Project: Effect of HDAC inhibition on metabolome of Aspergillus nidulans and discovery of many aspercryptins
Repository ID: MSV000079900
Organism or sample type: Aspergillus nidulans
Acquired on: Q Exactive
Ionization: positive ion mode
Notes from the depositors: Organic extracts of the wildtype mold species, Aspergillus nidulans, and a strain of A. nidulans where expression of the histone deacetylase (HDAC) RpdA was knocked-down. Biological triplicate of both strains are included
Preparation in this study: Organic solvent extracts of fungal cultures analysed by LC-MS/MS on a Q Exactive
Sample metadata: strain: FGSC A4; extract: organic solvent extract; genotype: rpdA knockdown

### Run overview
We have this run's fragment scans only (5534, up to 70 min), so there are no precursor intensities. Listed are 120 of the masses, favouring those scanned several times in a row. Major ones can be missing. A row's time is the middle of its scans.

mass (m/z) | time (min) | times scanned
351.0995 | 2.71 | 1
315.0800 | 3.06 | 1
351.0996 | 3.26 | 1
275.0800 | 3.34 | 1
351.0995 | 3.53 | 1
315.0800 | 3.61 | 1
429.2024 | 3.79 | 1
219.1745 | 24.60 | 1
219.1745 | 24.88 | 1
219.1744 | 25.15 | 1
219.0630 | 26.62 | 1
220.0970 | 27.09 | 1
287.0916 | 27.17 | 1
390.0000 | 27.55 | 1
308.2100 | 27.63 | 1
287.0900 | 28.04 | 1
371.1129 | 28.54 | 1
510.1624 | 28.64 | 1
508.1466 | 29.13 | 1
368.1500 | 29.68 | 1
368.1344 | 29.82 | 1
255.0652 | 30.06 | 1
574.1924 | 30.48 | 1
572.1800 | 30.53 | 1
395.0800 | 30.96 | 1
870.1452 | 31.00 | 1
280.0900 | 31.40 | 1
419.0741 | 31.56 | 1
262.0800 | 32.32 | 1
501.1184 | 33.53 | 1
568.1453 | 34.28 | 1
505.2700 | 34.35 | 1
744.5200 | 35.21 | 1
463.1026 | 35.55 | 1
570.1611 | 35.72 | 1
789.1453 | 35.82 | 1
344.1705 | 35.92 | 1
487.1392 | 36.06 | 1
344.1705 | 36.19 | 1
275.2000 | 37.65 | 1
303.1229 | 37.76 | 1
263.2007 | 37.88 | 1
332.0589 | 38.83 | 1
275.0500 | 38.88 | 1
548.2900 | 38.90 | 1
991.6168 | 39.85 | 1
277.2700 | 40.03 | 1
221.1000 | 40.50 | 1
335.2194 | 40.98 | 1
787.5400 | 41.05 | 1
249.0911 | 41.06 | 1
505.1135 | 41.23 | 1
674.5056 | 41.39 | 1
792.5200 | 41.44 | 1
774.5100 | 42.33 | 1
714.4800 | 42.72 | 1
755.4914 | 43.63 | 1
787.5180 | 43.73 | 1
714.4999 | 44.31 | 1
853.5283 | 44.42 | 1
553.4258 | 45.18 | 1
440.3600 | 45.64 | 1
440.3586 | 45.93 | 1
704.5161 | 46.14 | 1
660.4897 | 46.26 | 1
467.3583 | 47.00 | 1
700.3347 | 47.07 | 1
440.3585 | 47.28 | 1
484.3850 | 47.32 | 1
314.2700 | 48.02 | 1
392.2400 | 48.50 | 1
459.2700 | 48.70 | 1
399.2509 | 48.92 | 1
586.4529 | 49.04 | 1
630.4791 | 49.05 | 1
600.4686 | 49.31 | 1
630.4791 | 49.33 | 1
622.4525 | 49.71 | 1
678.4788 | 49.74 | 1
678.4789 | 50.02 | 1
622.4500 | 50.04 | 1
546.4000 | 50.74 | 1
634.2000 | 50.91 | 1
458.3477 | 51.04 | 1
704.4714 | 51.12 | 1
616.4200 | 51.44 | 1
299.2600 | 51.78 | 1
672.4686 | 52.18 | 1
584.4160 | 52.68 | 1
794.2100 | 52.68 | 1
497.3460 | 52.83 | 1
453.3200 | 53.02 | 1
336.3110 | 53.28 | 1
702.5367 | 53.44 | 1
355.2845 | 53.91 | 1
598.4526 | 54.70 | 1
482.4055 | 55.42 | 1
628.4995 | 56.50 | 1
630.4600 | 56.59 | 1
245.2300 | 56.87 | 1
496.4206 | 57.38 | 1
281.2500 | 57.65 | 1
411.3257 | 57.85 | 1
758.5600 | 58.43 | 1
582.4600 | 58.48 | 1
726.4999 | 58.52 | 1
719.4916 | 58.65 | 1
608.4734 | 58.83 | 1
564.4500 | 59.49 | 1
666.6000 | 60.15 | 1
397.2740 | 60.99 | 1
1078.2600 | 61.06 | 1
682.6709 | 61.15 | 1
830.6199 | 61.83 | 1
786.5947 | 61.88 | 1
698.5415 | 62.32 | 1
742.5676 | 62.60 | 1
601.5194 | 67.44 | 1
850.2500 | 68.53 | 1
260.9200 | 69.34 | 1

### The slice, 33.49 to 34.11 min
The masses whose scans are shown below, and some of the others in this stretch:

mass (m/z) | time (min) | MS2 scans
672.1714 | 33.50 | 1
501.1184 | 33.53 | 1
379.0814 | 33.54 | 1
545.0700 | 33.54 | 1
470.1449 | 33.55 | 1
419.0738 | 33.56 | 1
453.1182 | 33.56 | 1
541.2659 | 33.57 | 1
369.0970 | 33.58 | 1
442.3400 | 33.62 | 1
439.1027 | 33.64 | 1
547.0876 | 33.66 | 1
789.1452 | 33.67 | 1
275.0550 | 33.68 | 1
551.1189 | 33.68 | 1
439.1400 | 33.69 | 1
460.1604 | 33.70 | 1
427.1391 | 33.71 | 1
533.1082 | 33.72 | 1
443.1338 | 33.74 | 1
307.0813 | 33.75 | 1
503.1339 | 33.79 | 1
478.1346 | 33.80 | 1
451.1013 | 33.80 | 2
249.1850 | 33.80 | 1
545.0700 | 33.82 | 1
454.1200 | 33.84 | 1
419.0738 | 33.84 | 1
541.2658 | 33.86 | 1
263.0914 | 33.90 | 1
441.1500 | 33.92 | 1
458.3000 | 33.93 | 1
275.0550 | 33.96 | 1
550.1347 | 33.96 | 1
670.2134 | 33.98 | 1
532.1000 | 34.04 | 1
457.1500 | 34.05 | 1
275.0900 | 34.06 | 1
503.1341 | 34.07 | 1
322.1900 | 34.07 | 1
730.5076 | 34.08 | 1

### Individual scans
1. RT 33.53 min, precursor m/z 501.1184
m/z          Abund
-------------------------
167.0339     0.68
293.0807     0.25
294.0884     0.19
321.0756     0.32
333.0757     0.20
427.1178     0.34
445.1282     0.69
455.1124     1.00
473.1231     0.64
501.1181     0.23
Ion formula probably C28H21O9+. Estimated probability 0.79.
Assigned peaks:
  501.1181: precursor
  473.1231: C27H21O8+ loss of CO
  455.1124: C27H19O7+ loss of CH2O2
  445.1282: C26H21O7+ loss of C2O2
  427.1178: C26H19O6+ loss of C2H2O3
  333.0757: C20H13O5+
  321.0756: C19H13O5+
  294.0884: C18H14O4+•
  293.0807: C18H13O4+
  167.0339: C8H7O4+

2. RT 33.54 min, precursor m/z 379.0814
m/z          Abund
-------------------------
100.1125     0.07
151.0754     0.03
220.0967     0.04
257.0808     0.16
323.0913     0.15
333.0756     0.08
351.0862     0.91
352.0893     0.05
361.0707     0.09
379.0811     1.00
Composition C21H15O7+; not identified further. Estimated probability 0.94.
Assigned peaks:
  379.0811: precursor
  361.0707: C21H13O6+ loss of H2O
  351.0862: C20H15O6+ loss of CO
  333.0756: C20H13O5+ loss of CH2O2
  323.0913: C19H15O5+ loss of C2O2

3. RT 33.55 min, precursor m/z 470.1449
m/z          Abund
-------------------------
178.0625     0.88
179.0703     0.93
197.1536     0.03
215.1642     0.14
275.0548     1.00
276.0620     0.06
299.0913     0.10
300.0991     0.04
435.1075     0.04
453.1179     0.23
Ion C24H24NO9+, likely [M+NH4]+ of C24H20O9; structure open. Estimated probability 0.94.
Assigned peaks:
  453.1179: C24H21O9+ loss of NH3
  299.0913: C17H15O5+
  275.0548: C14H11O6+
  179.0703: C10H11O3+
  178.0625: C10H10O3+•

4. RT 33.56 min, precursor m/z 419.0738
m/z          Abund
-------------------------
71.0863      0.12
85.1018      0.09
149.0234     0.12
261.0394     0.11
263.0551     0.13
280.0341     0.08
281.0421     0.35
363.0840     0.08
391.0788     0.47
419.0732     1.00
Ion C21H16NaO8+, likely [M+Na]+ of C21H16O8; structure open. This ion alone may not settle the call. Estimated probability 0.85.
Assigned peaks:
  419.0732: precursor
  391.0788: C20H16NaO7+ loss of CO
  363.0840: C19H16NaO6+ loss of C2O2
  281.0421: C14H10NaO5+
  280.0341: C14H9NaO5+•
  263.0551: C13H11O6+
  261.0394: C13H9O6+
  149.0234: C8H5O3+

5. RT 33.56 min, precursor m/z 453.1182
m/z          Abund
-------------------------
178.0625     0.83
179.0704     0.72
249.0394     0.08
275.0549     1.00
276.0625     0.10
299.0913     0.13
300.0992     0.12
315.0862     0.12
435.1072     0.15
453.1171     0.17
Ion C24H21O9+, likely [M+H]+ of C24H20O9; structure open. Estimated probability 0.88.
Assigned peaks:
  453.1171: precursor
  435.1072: C24H19O8+ loss of H2O
  315.0862: C17H15O6+
  300.0992: C17H16O5+•
  299.0913: C17H15O5+
  275.0549: C14H11O6+
  249.0394: C12H9O6+
  179.0704: C10H11O3+
  178.0625: C10H10O3+•

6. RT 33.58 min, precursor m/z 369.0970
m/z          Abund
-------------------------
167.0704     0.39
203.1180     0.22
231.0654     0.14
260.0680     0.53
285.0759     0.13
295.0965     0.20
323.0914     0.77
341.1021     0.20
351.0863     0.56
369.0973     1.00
Composition C20H17O7+; not identified further. Possibly formed in the source. Estimated probability 1.00.
Assigned peaks:
  369.0973: precursor
  351.0863: C20H15O6+ loss of H2O
  341.1021: C19H17O6+ loss of CO
  323.0914: C19H15O5+ loss of CH2O2
  295.0965: C18H15O4+ loss of C2H2O3
  285.0759: C16H13O5+ loss of C4H4O2
  260.0680: C14H12O5+•
  231.0654: C13H11O4+
  167.0704: C9H11O3+

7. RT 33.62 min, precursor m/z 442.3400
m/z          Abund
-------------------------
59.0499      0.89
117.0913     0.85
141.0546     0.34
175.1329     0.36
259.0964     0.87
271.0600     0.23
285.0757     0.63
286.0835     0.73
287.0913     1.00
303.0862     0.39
Low-mass fragments fit 117.0913 C6H13O2+, 59.0499 C3H7O+.

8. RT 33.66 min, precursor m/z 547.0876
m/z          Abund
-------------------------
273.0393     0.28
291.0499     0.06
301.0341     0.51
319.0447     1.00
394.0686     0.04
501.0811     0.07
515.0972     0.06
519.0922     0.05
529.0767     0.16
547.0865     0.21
Composition C28H19O12+; not identified further. Estimated probability 0.95.
Assigned peaks:
  547.0865: precursor
  529.0767: C28H17O11+ loss of H2O
  519.0922: C27H19O11+ loss of CO
  501.0811: C27H17O10+ loss of CH2O2
  319.0447: C15H11O8+
  301.0341: C15H9O7+
  291.0499: C14H11O7+
  273.0393: C14H9O6+

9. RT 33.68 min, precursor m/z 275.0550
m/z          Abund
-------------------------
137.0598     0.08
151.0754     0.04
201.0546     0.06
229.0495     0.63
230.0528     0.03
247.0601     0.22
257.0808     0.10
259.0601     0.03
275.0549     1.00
Composition C14H11O6+; not identified further. Estimated probability 1.00.
Assigned peaks:
  275.0549: precursor
  247.0601: C13H11O5+ loss of CO
  229.0495: C13H9O4+ loss of CH2O2
  201.0546: C12H9O3+ loss of C2H2O3

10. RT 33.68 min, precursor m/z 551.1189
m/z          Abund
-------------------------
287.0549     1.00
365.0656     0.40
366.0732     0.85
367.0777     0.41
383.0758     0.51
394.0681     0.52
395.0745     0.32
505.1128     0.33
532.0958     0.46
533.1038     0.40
Composition C28H23O12+; not identified further. Estimated probability 0.97.
Assigned peaks:
  505.1128: C27H21O10+ loss of CH2O2
  394.0681: C21H14O8+•
  383.0758: C20H15O8+
  366.0732: C20H14O7+•
  365.0656: C20H13O7+
  287.0549: C15H11O6+

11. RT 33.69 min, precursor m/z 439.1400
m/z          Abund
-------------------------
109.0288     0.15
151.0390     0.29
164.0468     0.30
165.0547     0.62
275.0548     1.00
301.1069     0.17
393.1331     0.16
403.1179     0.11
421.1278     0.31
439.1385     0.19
Composition C24H23O8+; not identified further. Estimated probability 0.99.
Assigned peaks:
  439.1385: precursor
  421.1278: C24H21O7+ loss of H2O
  403.1179: C24H19O6+ loss of 2 H2O
  393.1331: C23H21O6+ loss of CH2O2
  301.1069: C17H17O5+
  275.0548: C14H11O6+
  165.0547: C9H9O3+
  164.0468: C9H8O3+•
  151.0390: C8H7O3+
  109.0288: C6H5O2+

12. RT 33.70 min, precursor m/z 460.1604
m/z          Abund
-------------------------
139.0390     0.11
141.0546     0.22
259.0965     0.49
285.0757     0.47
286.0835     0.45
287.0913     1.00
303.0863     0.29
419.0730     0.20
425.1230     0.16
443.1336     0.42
Ion C23H26NO9+, likely [M+NH4]+ of C23H22O9; structure open. Estimated probability 0.99.
Assigned peaks:
  443.1336: C23H23O9+ loss of NH3
  425.1230: C23H21O8+ loss of H2O + NH3
  303.0863: C16H15O6+
  287.0913: C16H15O5+
  286.0835: C16H14O5+•
  285.0757: C16H13O5+
  259.0965: C15H15O4+
  141.0546: C7H9O3+
  139.0390: C7H7O3+

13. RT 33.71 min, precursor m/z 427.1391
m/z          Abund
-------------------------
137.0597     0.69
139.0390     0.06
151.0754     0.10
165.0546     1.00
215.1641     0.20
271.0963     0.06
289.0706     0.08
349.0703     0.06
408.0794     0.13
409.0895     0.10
Ion C23H23O8+, likely [M+H]+ of C23H22O8; structure open. Estimated probability 0.79.
Assigned peaks:
  349.0703: C20H13O6+
  289.0706: C15H13O6+
  271.0963: C16H15O4+
  165.0546: C9H9O3+
  151.0754: C9H11O2+
  139.0390: C7H7O3+
  137.0597: C8H9O2+

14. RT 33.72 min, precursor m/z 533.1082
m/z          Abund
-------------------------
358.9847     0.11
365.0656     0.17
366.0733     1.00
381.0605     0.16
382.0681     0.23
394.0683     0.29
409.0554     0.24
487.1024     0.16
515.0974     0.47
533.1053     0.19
Composition C28H21O11+; not identified further. Estimated probability 0.98.
Assigned peaks:
  533.1053: precursor
  515.0974: C28H19O10+ loss of H2O
  487.1024: C27H19O9+ loss of CH2O2
  409.0554: C21H13O9+
  394.0683: C21H14O8+•
  382.0681: C20H14O8+•
  381.0605: C20H13O8+
  366.0733: C20H14O7+•
  365.0656: C20H13O7+

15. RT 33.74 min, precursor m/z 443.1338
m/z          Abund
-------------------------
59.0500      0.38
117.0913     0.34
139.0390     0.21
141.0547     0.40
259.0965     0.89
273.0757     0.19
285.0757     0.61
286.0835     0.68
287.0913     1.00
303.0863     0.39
Composition C23H23O9+; not identified further. Estimated probability 0.98.
Assigned peaks:
  303.0863: C16H15O6+
  287.0913: C16H15O5+
  286.0835: C16H14O5+•
  285.0757: C16H13O5+
  273.0757: C15H13O5+
  259.0965: C15H15O4+
  141.0547: C7H9O3+
  139.0390: C7H7O3+
  117.0913: C6H13O2+
  59.0500: C3H7O+

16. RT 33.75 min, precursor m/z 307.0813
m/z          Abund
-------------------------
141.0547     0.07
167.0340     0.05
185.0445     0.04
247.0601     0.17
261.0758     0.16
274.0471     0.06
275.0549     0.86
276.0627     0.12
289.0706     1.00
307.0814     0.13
Ion C15H15O7+, likely [M+H]+ of C15H14O7; structure open. Estimated probability 0.88.
Assigned peaks:
  307.0814: precursor
  289.0706: C15H13O6+ loss of H2O
  276.0627: C14H12O6+•
  275.0549: C14H11O6+ loss of CH4O
  261.0758: C14H13O5+ loss of CH2O2
  247.0601: C13H11O5+ loss of C2H4O2
  185.0445: C8H9O5+
  167.0340: C8H7O4+
  141.0547: C7H9O3+

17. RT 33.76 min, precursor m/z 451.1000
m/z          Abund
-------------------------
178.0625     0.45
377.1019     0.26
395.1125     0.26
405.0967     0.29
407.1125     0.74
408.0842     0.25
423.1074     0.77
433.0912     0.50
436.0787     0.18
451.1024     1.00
Precursor loses H2O to 433.0912, CO to 423.1074, CO2 to 407.1125, CH2O2 to 405.0967. Candidate ion formulas, none certain: C17H24O12P+ 0.81. If right, neutral C17H23O12P, [M+H]+. Assuming C17H24O12P+: peaks explained: 433.0912 C17H22O11P+, 423.1074 C16H24O11P+, 407.1125 C16H24O10P+, 405.0967 C16H22O10P+, 395.1125 C15H24O10P+, 377.1019 C15H22O9P+.

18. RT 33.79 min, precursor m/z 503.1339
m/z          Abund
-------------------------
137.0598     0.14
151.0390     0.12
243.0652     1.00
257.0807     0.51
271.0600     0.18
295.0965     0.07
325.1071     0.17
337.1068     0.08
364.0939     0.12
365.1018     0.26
Ion C28H23O9+, likely [M+H]+ of C28H22O9; structure open. Estimated probability 0.93.
Assigned peaks:
  365.1018: C21H17O6+
  364.0939: C21H16O6+•
  337.1068: C20H17O5+
  325.1071: C19H17O5+
  295.0965: C18H15O4+
  271.0600: C15H11O5+
  257.0807: C15H13O4+
  243.0652: C14H11O4+
  151.0390: C8H7O3+
  137.0598: C8H9O2+

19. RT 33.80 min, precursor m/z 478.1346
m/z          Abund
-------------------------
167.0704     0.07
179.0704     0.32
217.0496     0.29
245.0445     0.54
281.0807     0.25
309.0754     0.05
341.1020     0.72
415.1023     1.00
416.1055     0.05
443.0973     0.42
Composition C22H24NO11+; not identified further. Estimated probability 0.99.
Assigned peaks:
  443.0973: C22H19O10+ loss of H2O + NH3
  415.1023: C21H19O9+ loss of CH5NO2
  341.1020: C19H17O6+
  309.0754: C18H13O5+
  281.0807: C17H13O4+
  245.0445: C13H9O5+
  217.0496: C12H9O4+
  179.0704: C10H11O3+
  167.0704: C9H11O3+

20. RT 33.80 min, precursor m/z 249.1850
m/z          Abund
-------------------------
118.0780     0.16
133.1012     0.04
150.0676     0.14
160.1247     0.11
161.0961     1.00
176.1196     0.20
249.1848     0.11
Composition C16H25O2+; not identified further. Estimated probability 0.98.
Assigned peaks:
  249.1848: precursor
  176.1196: C12H16O+•
  161.0961: C11H13O+ loss of C5H12O
  160.1247: C12H16+•
  150.0676: C9H10O2+•
  118.0780: C9H10+•

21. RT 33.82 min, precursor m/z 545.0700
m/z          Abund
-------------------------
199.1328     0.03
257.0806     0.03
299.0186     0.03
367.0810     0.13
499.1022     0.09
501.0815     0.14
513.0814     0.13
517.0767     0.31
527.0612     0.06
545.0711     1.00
Precursor loses H2O to 527.0612, CO to 517.0767, CO2 to 501.0815. Candidate ion formulas, none certain: C22H22ClO14+ 0.36.

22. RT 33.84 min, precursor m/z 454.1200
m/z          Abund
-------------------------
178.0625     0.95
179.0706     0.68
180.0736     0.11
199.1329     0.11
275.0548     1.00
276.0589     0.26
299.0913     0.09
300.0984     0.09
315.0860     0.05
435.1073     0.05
No confident match or formula.

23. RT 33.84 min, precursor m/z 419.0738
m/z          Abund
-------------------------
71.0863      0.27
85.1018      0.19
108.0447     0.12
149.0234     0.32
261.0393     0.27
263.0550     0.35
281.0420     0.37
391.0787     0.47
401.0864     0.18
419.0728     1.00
Ion C21H16NaO8+, likely [M+Na]+ of C21H16O8; structure open. This ion alone may not settle the call. Estimated probability 0.85.
Assigned peaks:
  419.0728: precursor
  391.0787: C20H16NaO7+ loss of CO
  281.0420: C14H10NaO5+
  263.0550: C13H11O6+
  261.0393: C13H9O6+
  149.0234: C8H5O3+

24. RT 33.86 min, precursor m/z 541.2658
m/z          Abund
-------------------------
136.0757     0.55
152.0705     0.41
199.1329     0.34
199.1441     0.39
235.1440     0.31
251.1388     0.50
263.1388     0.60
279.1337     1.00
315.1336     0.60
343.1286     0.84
Ion C28H37N4O7+, likely [M+H]+ of C28H36N4O7; structure open. Estimated probability 1.00. Class: Carboxylic acids and derivatives.
Assigned peaks:
  343.1286: C18H19N2O5+
  315.1336: C17H19N2O4+
  279.1337: C14H19N2O4+
  263.1388: C14H19N2O3+
  251.1388: C13H19N2O3+
  235.1440: C13H19N2O2+
  199.1441: C10H19N2O2+
  199.1329: C11H19O3+
  152.0705: C8H10NO2+
  136.0757: C8H10NO+

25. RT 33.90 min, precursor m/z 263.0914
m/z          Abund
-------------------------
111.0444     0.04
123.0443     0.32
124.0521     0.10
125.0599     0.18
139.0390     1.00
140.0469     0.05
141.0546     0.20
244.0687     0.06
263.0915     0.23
Ion C14H15O5+, likely [M+H]+ of C14H14O5; structure open. Estimated probability 1.00.
Chance of each structure for C14H14O5 [M+H]+:
  violaceol i, Cc1cc(O)c(O)c(Oc2cc(C)cc(O)c2O)c1: 0.22
  violaceol-II, Cc1cc(O)c(Oc2cc(C)cc(O)c2O)c(O)c1: 0.17
  3-(2,3-dihydroxy-6-methylphenoxy)-4-methylbenzene-1,2-diol, Cc1ccc(O)c(O)c1Oc1c(C)ccc(O)c1O: 0.05
  3-(2,3-dihydroxy-4-methylphenoxy)-6-methylbenzene-1,2-diol, Cc1ccc(Oc2ccc(C)c(O)c2O)c(O)c1O: 0.03
  not listed: 0.53
Assigned peaks:
  263.0915: precursor
  141.0546: C7H9O3+
  139.0390: C7H7O3+
  125.0599: C7H9O2+
  123.0443: C7H7O2+
  111.0444: C6H7O2+

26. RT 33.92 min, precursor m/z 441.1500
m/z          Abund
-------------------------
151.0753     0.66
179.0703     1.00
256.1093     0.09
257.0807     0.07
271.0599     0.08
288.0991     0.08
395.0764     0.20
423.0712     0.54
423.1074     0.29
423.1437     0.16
Likely calcium adduct ion: CaC13H29N4O10+. Estimated probability 0.54.

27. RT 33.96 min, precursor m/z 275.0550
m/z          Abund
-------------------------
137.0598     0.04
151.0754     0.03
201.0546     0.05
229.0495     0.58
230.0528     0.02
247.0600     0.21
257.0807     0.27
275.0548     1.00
Ion C14H11O6+, likely [M+H]+ of C14H10O6; structure open. Estimated probability 0.87.
Assigned peaks:
  275.0548: precursor
  247.0600: C13H11O5+ loss of CO
  229.0495: C13H9O4+ loss of CH2O2
  201.0546: C12H9O3+ loss of C2H2O3

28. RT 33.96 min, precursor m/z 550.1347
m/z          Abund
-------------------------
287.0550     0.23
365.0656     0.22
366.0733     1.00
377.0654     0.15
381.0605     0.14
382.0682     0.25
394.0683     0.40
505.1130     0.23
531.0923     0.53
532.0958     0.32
Ion formula probably C28H24NO11+. This ion alone may not settle the call. Estimated probability 0.89.
Assigned peaks:
  505.1130: C27H21O10+ loss of CH3NO
  394.0683: C21H14O8+•
  382.0682: C20H14O8+•
  381.0605: C20H13O8+
  377.0654: C21H13O7+
  366.0733: C20H14O7+•
  365.0656: C20H13O7+
  287.0550: C15H11O6+

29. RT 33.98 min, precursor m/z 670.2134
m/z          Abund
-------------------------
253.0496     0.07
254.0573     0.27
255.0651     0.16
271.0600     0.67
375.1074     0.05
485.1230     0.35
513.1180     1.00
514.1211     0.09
Ion formula probably C33H36NO14+. Much of the strong signal is not assigned to this ion.

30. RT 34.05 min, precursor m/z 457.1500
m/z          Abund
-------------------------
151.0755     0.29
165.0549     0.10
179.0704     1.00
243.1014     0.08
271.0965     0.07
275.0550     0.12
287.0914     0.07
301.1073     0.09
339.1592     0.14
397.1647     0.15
Ion formula probably C24H25O9+. Estimated probability 0.77.
Assigned peaks:
  339.1592: C21H23O4+
  301.1073: C17H17O5+
  287.0914: C16H15O5+
  275.0550: C14H11O6+
  271.0965: C16H15O4+
  243.1014: C15H15O3+
  179.0704: C10H11O3+
  165.0549: C9H9O3+
  151.0755: C9H11O2+

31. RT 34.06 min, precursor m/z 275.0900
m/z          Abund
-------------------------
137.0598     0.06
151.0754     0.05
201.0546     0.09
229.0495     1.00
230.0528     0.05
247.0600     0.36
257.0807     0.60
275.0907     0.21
Precursor loses H2O to 257.0807, C2H4 to 247.0600, C2H6O to 229.0495. Candidate ion formulas, none certain: C10H16ClN4O3+ 0.09.

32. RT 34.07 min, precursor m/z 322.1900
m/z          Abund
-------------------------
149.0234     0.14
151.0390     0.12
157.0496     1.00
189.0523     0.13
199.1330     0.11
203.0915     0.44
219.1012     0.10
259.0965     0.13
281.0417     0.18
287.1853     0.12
Unassigned.

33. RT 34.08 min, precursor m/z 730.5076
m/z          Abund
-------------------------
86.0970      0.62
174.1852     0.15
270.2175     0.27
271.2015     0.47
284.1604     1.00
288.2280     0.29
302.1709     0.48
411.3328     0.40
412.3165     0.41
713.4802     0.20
Low-mass fragments fit 174.1852 C10H24NO+, 86.0970 C5H12N+.

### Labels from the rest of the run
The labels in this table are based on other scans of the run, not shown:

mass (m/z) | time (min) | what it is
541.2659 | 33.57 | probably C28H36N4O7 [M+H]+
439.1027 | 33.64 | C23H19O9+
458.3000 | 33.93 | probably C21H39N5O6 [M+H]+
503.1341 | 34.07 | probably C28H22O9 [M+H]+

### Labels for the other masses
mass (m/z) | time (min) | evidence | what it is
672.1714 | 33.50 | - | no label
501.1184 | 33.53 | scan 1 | tentatively C28H21O9+
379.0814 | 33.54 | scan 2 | C21H15O7+
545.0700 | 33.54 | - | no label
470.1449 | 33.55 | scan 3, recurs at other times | probably C24H20O9 [M+NH4]+ (perhaps background, or a peak's tail)
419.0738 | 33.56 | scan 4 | probably C21H16O8 [M+Na]+
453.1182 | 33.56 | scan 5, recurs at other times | probably C24H20O9 [M+H]+ (perhaps background, or a peak's tail)
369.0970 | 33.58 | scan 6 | C20H17O7+
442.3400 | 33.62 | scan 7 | no label
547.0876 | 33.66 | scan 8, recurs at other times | C28H19O12+ (perhaps background, or a peak's tail)
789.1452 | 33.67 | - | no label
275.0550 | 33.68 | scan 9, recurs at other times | C14H11O6+ (perhaps background, or a peak's tail)
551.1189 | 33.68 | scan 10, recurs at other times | C28H23O12+ (perhaps background, or a peak's tail)
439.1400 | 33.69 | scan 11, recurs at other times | C24H23O8+ (perhaps background, or a peak's tail)
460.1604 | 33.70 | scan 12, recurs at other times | probably C23H22O9 [M+NH4]+ (perhaps background, or a peak's tail)
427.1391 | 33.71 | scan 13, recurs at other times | probably C23H22O8 [M+H]+ (perhaps background, or a peak's tail)
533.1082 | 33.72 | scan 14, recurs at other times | C28H21O11+ (perhaps background, or a peak's tail)
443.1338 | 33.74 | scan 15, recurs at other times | C23H23O9+ (perhaps background, or a peak's tail)
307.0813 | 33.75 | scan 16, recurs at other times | probably C15H14O7 [M+H]+ (perhaps background, or a peak's tail)
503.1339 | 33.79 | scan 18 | probably C28H22O9 [M+H]+
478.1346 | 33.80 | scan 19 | C22H24NO11+
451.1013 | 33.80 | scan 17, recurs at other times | no label (perhaps background, or a peak's tail)
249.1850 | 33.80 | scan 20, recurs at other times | C16H25O2+ (perhaps background, or a peak's tail)
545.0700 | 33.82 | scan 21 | no label
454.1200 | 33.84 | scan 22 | no label
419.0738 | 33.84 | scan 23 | probably C21H16O8 [M+Na]+
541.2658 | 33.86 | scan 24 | probably C28H36N4O7 [M+H]+
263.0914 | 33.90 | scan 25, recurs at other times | probably C14H14O5 [M+H]+ (perhaps background, or a peak's tail)
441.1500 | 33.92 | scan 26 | probably a calcium adduct ion
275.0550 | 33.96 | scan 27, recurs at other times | probably C14H10O6 [M+H]+ (perhaps background, or a peak's tail)
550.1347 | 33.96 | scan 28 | tentatively C28H24NO11+
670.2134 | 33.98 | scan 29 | tentatively C33H36NO14+ (the spectrum may be mixed)
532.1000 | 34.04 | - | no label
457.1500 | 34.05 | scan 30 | tentatively C24H25O9+
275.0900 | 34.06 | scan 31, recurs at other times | no label (perhaps background, or a peak's tail)
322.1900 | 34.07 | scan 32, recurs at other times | no label (perhaps background, or a peak's tail)
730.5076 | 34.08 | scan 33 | no label